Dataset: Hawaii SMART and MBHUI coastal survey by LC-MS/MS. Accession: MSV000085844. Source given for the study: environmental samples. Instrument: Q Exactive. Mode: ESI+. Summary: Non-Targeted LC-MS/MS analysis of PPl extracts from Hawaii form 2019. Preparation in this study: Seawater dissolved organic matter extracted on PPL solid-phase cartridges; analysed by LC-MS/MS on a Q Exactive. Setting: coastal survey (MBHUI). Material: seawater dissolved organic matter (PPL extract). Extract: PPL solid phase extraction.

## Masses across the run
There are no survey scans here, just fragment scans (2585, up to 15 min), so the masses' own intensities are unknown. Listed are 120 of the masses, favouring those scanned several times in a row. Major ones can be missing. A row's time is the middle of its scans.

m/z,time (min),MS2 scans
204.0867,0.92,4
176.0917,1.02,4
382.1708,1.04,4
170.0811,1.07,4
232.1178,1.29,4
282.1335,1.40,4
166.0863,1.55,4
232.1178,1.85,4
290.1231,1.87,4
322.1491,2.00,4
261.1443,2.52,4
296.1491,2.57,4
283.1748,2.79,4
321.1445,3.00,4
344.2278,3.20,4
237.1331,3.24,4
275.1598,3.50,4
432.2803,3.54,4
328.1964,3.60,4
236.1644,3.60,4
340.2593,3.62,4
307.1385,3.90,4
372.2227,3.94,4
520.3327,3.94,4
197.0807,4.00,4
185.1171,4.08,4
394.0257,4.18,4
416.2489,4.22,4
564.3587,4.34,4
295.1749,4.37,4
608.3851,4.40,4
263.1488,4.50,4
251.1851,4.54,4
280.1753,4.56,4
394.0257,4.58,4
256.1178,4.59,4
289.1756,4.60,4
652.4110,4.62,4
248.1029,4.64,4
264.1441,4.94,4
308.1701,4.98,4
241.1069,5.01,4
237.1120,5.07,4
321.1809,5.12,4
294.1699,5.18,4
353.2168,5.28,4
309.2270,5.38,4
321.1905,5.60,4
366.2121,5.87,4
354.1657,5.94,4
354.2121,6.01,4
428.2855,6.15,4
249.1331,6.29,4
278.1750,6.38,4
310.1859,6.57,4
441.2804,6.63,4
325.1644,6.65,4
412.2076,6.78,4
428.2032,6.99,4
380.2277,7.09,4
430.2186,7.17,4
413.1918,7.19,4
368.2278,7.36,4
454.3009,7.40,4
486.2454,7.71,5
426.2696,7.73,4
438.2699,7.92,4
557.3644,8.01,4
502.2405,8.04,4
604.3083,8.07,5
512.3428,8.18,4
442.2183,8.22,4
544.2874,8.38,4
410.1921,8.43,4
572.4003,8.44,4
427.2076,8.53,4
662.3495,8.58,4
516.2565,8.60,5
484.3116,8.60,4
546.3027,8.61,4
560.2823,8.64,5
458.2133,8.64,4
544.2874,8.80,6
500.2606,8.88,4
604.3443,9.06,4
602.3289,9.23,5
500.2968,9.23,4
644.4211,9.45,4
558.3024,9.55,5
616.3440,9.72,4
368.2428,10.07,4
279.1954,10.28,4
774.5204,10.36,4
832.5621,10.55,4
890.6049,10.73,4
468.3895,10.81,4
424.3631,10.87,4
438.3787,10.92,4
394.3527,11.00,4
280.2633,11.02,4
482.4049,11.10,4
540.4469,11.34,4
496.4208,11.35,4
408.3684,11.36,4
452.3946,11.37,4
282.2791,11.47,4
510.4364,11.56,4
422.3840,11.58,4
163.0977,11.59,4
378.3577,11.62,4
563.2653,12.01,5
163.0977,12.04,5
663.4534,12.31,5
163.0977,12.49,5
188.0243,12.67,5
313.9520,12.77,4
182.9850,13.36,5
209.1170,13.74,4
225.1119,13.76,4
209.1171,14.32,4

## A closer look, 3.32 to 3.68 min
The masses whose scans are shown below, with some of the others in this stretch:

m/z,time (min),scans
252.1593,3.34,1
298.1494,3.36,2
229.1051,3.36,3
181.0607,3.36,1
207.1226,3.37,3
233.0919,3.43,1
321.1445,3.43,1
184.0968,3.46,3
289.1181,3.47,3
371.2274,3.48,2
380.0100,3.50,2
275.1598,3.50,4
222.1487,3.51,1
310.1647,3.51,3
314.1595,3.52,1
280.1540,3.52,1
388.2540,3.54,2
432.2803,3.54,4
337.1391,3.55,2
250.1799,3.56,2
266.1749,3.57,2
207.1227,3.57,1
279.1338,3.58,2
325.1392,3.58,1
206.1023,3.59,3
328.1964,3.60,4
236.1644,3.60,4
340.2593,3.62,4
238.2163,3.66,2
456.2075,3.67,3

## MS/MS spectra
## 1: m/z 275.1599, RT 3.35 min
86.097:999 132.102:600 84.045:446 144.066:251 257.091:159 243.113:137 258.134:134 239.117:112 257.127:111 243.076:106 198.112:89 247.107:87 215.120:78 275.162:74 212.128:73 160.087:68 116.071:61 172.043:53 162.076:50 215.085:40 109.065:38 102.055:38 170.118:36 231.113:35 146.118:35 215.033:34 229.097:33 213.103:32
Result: Ion C12H23N2O5+, likely [M+H]+ of C12H22N2O5; structure open. (p = 0.95). Likely class: Carboxylic acids and derivatives.
Possible structures for C12H22N2O5 [M+H]+ (probability):
COC(=O)C(N)CCC(=O)NC(CC(C)C)C(=O)O (in silico), p=8%
CCC(C)C(NC(=O)CCC(N)C(=O)OC)C(=O)O (in silico), p=3%
none of these, p=89%
Peaks:
275.162 C12H23N2O5+ (precursor)
258.134 C12H20NO5+ (NH3 lost)
257.127 C12H19NO5+•
212.128 C11H18NO3+ (CH5NO2 lost)
198.112 C10H16NO3+ (C2H7NO2 lost)
162.076 C6H12NO4+
144.066 C6H10NO3+
132.102 C6H14NO2+
116.071 C5H10NO2+
86.097 C5H12N+
84.045 C4H6NO+

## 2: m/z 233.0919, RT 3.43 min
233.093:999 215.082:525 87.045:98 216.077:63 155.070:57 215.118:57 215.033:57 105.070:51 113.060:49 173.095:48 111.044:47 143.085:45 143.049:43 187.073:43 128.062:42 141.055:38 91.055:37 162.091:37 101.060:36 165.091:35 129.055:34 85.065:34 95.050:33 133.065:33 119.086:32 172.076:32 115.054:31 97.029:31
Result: Ion C12H13N2O3+, likely [M+H]+ of C12H12N2O3; structure open. (p = 0.85).
Possible structures for C12H12N2O3 [M+H]+ (probability):
nalidixic acid, CCn1cc(C(=O)O)c(=O)c2ccc(C)nc21, p=32%
none of these, p=68%
Peaks:
233.093 C12H13N2O3+ (precursor)
215.082 C12H11N2O2+ (H2O lost)
172.076 C11H10NO+ (CH3NO2 lost)
165.091 C10H13O2+ (C2N2O lost)
162.091 C10H12NO+ (C2HNO2 lost)
155.070 C8H11O3+ (C4H2N2 lost)
143.085 C11H11+ (CH2N2O3 lost)
143.049 C10H7O+ (C2H6N2O2 lost)
141.055 C7H9O3+ (C5H4N2 lost)
133.065 C9H9O+
129.055 C6H9O3+
119.086 C9H11+
115.054 C9H7+
113.060 C6H9O2+
111.044 C6H7O2+
105.070 C8H9+
101.060 C5H9O2+
97.029 C5H5O2+
95.050 C6H7O+
91.055 C7H7+
87.045 C4H7O2+
85.065 C5H9O+

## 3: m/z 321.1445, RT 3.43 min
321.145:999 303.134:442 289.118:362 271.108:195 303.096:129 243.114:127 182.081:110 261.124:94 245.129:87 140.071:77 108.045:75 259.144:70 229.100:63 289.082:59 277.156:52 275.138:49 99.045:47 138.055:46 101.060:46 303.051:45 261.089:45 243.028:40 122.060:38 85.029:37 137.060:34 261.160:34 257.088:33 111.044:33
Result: The ion is C16H21N2O5+. (p = 1.00).
Peaks:
321.145 C16H21N2O5+ (precursor)
303.134 C16H19N2O4+ (H2O lost)
277.156 C15H21N2O3+ (CO2 lost)
271.108 C15H15N2O3+
261.124 C14H17N2O3+ (C2H4O2 lost)
261.089 C13H13N2O4+ (C3H8O lost)
259.144 C15H19N2O2+ (CH2O3 lost)
245.129 C14H17N2O2+ (C2H4O3 lost)
243.114 C14H15N2O2+ (C2H6O3 lost)
182.081 C9H12NO3+
140.071 C7H10NO2+
138.055 C7H8NO2+
137.060 C8H9O2+
122.060 C7H8NO+
111.044 C6H7O2+
108.045 C6H6NO+
101.060 C5H9O2+
99.045 C5H7O2+
85.029 C4H5O2+

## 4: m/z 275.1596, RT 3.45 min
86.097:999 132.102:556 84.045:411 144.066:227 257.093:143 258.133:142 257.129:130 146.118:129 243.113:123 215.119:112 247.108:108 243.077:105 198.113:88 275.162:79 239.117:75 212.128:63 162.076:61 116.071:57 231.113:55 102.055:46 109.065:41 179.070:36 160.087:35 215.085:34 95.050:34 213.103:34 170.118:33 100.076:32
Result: Ion C12H23N2O5+, likely [M+H]+ of C12H22N2O5; structure open. (p = 0.94). Likely class: Carboxylic acids and derivatives.
Possible structures for C12H22N2O5 [M+H]+ (probability):
COC(=O)C(N)CCC(=O)NC(CC(C)C)C(=O)O (in silico), p=8%
CCC(C)C(NC(=O)CCC(N)C(=O)OC)C(=O)O (in silico), p=3%
none of these, p=89%
Peaks:
275.162 C12H23N2O5+ (precursor)
258.133 C12H20NO5+ (NH3 lost)
212.128 C11H18NO3+ (CH5NO2 lost)
198.113 C10H16NO3+ (C2H7NO2 lost)
162.076 C6H12NO4+
146.118 C7H16NO2+
144.066 C6H10NO3+
132.102 C6H14NO2+
116.071 C5H10NO2+
109.065 C7H9O+
102.055 C4H8NO2+
86.097 C5H12N+
84.045 C4H6NO+

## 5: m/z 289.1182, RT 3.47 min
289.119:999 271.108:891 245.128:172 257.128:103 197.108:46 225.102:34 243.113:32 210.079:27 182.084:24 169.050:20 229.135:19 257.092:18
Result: Ion C15H17N2O4+, likely [M+H]+ of C15H16N2O4; structure open. (p = 0.94).
Peaks:
289.119 C15H17N2O4+ (precursor)
271.108 C15H15N2O3+ (H2O lost)
245.128 C14H17N2O2+ (CO2 lost)
197.108 C13H13N2+ (C2H4O4 lost)

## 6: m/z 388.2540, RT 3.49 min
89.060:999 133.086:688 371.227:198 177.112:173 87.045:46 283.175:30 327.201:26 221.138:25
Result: Octaethylene glycol, OCCOCCOCCOCCOCCOCCOCCOCCO; C16H34O9, [M+NH4]+. No standard was run. (p = 0.91). Likely class: Organooxygen compounds.
Possible structures for C16H34O9 [M+NH4]+ (probability):
Octaethylene glycol, OCCOCCOCCOCCOCCOCCOCCOCCO, p=91%
none of these, p=9%
Peaks:
177.112 C8H17O4+ (piece *CCOCCOCCOCCO)
133.086 C6H13O3+ (piece *CCOCCOCCO)
89.060 C4H9O2+ (piece *CCOCCO)
87.045 C4H7O2+

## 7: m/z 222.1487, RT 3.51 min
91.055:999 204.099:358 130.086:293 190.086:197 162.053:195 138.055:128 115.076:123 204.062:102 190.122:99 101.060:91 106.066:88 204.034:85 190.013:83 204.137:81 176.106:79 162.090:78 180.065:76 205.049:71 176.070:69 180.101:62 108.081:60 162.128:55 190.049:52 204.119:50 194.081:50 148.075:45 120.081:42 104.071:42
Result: Small ions: 138.055 C7H8NO2+, 130.086 C6H12NO2+, 115.076 C6H11O2+, 108.081 C7H10N+, 106.066 C7H8N+, 101.060 C5H9O2+, 91.055 C7H7+. Possible markers: 91.055 (benzyl or tropylium).

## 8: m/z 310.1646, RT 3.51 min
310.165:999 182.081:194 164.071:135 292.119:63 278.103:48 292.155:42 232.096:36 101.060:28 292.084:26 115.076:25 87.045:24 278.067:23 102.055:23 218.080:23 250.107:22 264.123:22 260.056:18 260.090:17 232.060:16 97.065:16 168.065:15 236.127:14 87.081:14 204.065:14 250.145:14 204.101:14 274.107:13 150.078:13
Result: Ion formula probably C16H24NO5+. (p = 0.72).
Peaks:
310.165 C16H24NO5+ (precursor)
292.155 C16H22NO4+ (H2O lost)
264.123 C14H18NO4+ (C2H6O lost)
250.145 C14H20NO3+ (C2H4O2 lost)
182.081 C9H12NO3+
168.065 C8H10NO3+
164.071 C9H10NO2+
115.076 C6H11O2+
102.055 C4H8NO2+
101.060 C5H9O2+
97.065 C6H9O+
87.081 C5H11O+
87.045 C4H7O2+

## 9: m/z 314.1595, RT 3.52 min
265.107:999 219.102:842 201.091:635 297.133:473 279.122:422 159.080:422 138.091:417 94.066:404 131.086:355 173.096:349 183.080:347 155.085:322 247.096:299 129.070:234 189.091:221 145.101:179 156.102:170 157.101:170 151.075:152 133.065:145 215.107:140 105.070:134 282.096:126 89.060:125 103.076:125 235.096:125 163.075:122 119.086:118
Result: The ion is C15H24NO6+. (p = 0.99).
Peaks:
265.107 C14H17O5+
247.096 C14H15O4+
219.102 C13H15O3+
215.107 C14H15O2+
201.091 C13H13O2+
189.091 C12H13O2+
183.080 C13H11O+
173.096 C12H13O+
163.075 C10H11O2+
159.080 C11H11O+
157.101 C12H13+
156.102 C8H14NO2+
155.085 C12H11+
151.075 C9H11O2+
145.101 C11H13+
133.065 C9H9O+
131.086 C10H11+
129.070 C10H9+
119.086 C9H11+
105.070 C8H9+
103.076 C5H11O2+
89.060 C4H9O2+

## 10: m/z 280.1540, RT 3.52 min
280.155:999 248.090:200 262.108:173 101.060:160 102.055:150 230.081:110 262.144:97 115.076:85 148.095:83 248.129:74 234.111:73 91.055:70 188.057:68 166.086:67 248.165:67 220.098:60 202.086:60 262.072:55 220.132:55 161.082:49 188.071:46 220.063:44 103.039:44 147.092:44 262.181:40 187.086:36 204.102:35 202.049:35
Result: Ion formula probably C15H22NO4+.

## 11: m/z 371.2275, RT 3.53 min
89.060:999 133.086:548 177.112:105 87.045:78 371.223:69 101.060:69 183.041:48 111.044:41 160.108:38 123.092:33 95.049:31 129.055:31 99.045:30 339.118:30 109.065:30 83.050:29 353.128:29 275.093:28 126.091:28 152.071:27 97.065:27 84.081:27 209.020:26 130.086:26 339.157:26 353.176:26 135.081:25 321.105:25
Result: Comes out with scan 6, and together they fit one molecule, C16H34O9, as [M+NH4]+ there and [M+H]+ here. [M+H]+ of C16H34O9, probably Octaethylene glycol, OCCOCCOCCOCCOCCOCCOCCOCCO. (p = 0.87). Likely class: Organooxygen compounds.
Possible structures for C16H34O9 [M+H]+ (probability):
Octaethylene glycol, OCCOCCOCCOCCOCCOCCOCCOCCO, p=87%
none of these, p=13%
Peaks:
177.112 C8H17O4+ (piece *CCOCCOCCOCCO)
133.086 C6H13O3+ (piece *CCOCCOCCO)
111.044 C6H7O2+
101.060 C5H9O2+
89.060 C4H9O2+ (piece *CCOCCO)
87.045 C4H7O2+

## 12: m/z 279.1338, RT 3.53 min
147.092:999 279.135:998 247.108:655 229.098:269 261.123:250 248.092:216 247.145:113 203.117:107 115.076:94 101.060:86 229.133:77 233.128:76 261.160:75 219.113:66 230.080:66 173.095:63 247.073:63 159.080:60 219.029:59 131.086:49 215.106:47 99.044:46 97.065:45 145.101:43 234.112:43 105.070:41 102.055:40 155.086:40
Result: Ion C14H19N2O4+, likely [M+H]+ of C14H18N2O4; structure open. (p = 0.71).
Possible structures for C14H18N2O4 [M+H]+ (probability):
alpha-ribazole, Cc1cc2ncn(C3OC(CO)C(O)C3O)c2cc1C, p=25%
none of these, p=75%
Peaks:
279.135 C14H19N2O4+ (precursor)
248.092 C13H14NO4+ (CH5N lost)
247.108 C13H15N2O3+ (CH4O lost)
234.112 C13H16NO3+ (CH3NO lost)
229.098 C13H13N2O2+
219.113 C12H15N2O2+ (C2H4O2 lost)
159.080 C11H11O+
147.092 C9H11N2+
145.101 C11H13+
131.086 C10H11+
115.076 C6H11O2+
105.070 C8H9+
102.055 C4H8NO2+
101.060 C5H9O2+
99.044 C5H7O2+
97.065 C6H9O+

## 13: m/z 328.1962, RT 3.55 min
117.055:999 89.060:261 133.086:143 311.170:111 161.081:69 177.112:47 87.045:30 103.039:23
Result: [M+NH4]+ of C13H26O8, probably COC(=O)COCCOCCOCCOCCOCCO. (p = 0.73). Likely class: Carboxylic acids and derivatives.
Possible structures for C13H26O8 [M+NH4]+ (probability):
COC(=O)COCCOCCOCCOCCOCCO, p=73%
none of these, p=27%
Peaks:
311.170 C13H27O8+ (NH3 lost)
177.112 C8H17O4+ (piece *CCOCCOCCOCCO)
161.081 C7H13O4+
133.086 C6H13O3+ (piece *CCOCCOCCO)
117.055 C5H9O3+
89.060 C4H9O2+ (piece *CCOCCO)

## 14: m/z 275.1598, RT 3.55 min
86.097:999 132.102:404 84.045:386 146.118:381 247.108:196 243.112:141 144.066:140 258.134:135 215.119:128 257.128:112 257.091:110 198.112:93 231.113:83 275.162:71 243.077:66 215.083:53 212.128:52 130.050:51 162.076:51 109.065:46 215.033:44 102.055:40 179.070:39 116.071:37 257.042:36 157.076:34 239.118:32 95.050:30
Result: Ion C12H23N2O5+, likely [M+H]+ of C12H22N2O5; structure open. (p = 0.97). Likely class: Carboxylic acids and derivatives.
Possible structures for C12H22N2O5 [M+H]+ (probability):
COC(=O)C(N)CCC(=O)NC(CC(C)C)C(=O)O (in silico), p=11%
CCC(C)C(NC(=O)CCC(N)C(=O)OC)C(=O)O (in silico), p=3%
none of these, p=86%
Peaks:
275.162 C12H23N2O5+ (precursor)
258.134 C12H20NO5+ (NH3 lost)
257.128 C12H19NO5+•
212.128 C11H18NO3+ (CH5NO2 lost)
198.112 C10H16NO3+ (C2H7NO2 lost)
162.076 C6H12NO4+
146.118 C7H16NO2+
144.066 C6H10NO3+
132.102 C6H14NO2+
130.050 C5H8NO3+
109.065 C7H9O+
86.097 C5H12N+
84.045 C4H6NO+

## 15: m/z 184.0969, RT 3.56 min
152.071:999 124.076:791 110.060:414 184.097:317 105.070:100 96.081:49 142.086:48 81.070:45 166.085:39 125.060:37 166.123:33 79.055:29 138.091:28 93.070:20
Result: Ion C9H14NO3+, likely [M+H]+ of C9H13NO3; structure open. (p = 0.82).
Peaks:
184.097 C9H14NO3+ (precursor)
152.071 C8H10NO2+ (CH4O lost)
142.086 C7H12NO2+ (C2H2O lost)
124.076 C7H10NO+ (C2H4O2 lost)
110.060 C6H8NO+ (C3H6O2 lost)
105.070 C8H9+ (CH5NO3 lost)
96.081 C6H10N+ (C3H4O3 lost)
81.070 C6H9+

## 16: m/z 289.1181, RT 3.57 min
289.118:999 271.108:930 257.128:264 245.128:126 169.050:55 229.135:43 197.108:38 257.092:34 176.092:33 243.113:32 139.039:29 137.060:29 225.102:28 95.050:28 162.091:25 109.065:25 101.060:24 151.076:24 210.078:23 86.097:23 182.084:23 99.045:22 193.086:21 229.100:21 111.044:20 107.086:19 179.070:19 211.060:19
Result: The ion is C15H17N2O4+. (p = 0.99).
Peaks:
289.118 C15H17N2O4+ (precursor)
271.108 C15H15N2O3+ (H2O lost)
245.128 C14H17N2O2+ (CO2 lost)
197.108 C13H13N2+ (C2H4O4 lost)
169.050 C8H9O4+

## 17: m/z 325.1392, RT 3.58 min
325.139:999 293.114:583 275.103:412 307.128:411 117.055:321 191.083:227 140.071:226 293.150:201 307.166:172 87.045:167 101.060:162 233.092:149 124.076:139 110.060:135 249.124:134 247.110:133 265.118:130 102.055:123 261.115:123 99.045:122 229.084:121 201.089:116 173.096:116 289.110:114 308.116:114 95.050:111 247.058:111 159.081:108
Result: Ion C15H21N2O6+, likely [M+H]+ of C15H20N2O6; structure open. (p = 0.73).
Peaks:
325.139 C15H21N2O6+ (precursor)
293.114 C14H17N2O5+ (CH4O lost)
275.103 C14H15N2O4+
265.118 C13H17N2O4+ (C2H4O2 lost)
249.124 C13H17N2O3+ (C2H4O3 lost)
233.092 C12H13N2O3+ (C3H8O3 lost)
229.084 C9H13N2O5+ (C6H8O lost)
191.083 C10H11N2O2+
173.096 C12H13O+
159.081 C11H11O+
140.071 C7H10NO2+
124.076 C7H10NO+
117.055 C5H9O3+
110.060 C6H8NO+
102.055 C4H8NO2+
101.060 C5H9O2+
99.045 C5H7O2+
95.050 C6H7O+
87.045 C4H7O2+

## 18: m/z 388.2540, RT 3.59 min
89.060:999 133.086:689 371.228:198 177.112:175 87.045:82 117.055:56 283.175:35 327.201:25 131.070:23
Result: Octaethylene glycol, OCCOCCOCCOCCOCCOCCOCCOCCO; C16H34O9, [M+NH4]+. No standard was run. (p = 0.90). Likely class: Organooxygen compounds.
Possible structures for C16H34O9 [M+NH4]+ (probability):
Octaethylene glycol, OCCOCCOCCOCCOCCOCCOCCOCCO, p=90%
none of these, p=10%
Peaks:
177.112 C8H17O4+ (piece *CCOCCOCCOCCO)
133.086 C6H13O3+ (piece *CCOCCOCCO)
117.055 C5H9O3+
89.060 C4H9O2+ (piece *CCOCCO)
87.045 C4H7O2+

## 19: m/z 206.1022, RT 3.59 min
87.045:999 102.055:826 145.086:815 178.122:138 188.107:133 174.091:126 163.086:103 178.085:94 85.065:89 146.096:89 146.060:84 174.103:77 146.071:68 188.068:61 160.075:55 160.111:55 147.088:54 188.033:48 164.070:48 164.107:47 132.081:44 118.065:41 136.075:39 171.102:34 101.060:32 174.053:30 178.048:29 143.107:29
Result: Ion C8H16NO5+, likely [M+H]+ of C8H15NO5; structure open. (p = 0.84). Likely class: Carboxylic acids and derivatives.
Peaks:
145.086 C7H13O3+ (CH3NO2 lost)
102.055 C4H8NO2+
87.045 C4H7O2+
85.065 C5H9O+

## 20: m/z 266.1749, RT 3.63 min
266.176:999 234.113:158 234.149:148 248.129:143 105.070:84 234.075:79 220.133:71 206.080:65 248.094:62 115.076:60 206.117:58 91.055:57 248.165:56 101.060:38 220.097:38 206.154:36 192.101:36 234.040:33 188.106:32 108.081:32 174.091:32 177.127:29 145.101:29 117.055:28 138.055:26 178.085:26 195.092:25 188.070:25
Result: Ion C15H24NO3+, likely [M+H]+ of C15H23NO3; structure open.

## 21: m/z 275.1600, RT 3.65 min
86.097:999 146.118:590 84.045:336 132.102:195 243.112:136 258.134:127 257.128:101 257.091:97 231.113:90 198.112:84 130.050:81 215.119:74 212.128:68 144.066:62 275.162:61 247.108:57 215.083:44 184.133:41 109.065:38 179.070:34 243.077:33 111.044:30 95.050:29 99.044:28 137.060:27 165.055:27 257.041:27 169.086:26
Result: Ion C12H23N2O5+, likely [M+H]+ of C12H22N2O5; structure open. (p = 0.94). Likely class: Carboxylic acids and derivatives.
Possible structures for C12H22N2O5 [M+H]+ (probability):
COC(=O)C(CC(C)C)NC(=O)CCC(N)C(=O)O (in silico), p=23%
none of these, p=77%
Peaks:
275.162 C12H23N2O5+ (precursor)
258.134 C12H20NO5+ (NH3 lost)
212.128 C11H18NO3+ (CH5NO2 lost)
198.112 C10H16NO3+ (C2H7NO2 lost)
184.133 C10H18NO2+ (C2H5NO3 lost)
146.118 C7H16NO2+
144.066 C6H10NO3+
132.102 C6H14NO2+
130.050 C5H8NO3+
86.097 C5H12N+
84.045 C4H6NO+

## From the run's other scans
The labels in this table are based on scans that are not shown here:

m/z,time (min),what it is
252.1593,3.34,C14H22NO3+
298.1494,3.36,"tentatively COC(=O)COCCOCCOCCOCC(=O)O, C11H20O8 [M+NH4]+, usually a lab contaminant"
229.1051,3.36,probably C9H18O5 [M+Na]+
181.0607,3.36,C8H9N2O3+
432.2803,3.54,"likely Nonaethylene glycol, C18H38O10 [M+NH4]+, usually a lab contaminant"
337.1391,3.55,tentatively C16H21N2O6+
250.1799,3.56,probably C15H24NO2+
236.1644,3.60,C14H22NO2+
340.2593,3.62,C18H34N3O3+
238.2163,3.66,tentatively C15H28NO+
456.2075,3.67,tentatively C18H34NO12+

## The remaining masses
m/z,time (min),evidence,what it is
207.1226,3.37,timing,probably [M+H]+ of the molecule that gives 229.1051 (C9H18O5)
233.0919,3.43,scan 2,probably C12H12N2O3 [M+H]+
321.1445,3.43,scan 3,C16H21N2O5+
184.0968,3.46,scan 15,probably C9H13NO3 [M+H]+
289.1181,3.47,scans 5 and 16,probably C15H16N2O4 [M+H]+
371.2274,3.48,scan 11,"likely Octaethylene glycol, C16H34O9 [M+H]+, usually a lab contaminant"
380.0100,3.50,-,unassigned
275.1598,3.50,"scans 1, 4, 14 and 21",probably C12H22N2O5 [M+H]+
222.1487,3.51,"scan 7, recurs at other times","unassigned (perhaps background, or a peak's tail)"
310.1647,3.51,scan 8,tentatively C16H24NO5+
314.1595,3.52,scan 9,C15H24NO6+
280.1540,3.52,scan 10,tentatively C15H22NO4+
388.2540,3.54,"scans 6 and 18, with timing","probably [M+NH4]+ of the molecule that gives 371.2274 (likely Octaethylene glycol), usually a lab contaminant"
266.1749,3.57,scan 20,probably C15H23NO3 [M+H]+
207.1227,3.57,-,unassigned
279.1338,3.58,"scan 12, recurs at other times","probably C14H18N2O4 [M+H]+ (perhaps background, or a peak's tail)"
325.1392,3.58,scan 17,probably C15H20N2O6 [M+H]+
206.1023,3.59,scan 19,probably C8H15NO5 [M+H]+
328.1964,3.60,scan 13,"likely COC(=O)COCCOCCOCCOCCOCCO, C13H26O8 [M+NH4]+, usually a lab contaminant"

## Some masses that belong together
- At 3.36 min, 2 masses probably come from one molecule, C9H18O5: 229.1051 [M+Na]+ and 207.1226 [M+H]+.
- At 3.48 min, 2 masses probably come from one molecule, likely Octaethylene glycol (C16H34O9), usually a lab contaminant: 371.2274 [M+H]+ and 388.2540 [M+NH4]+.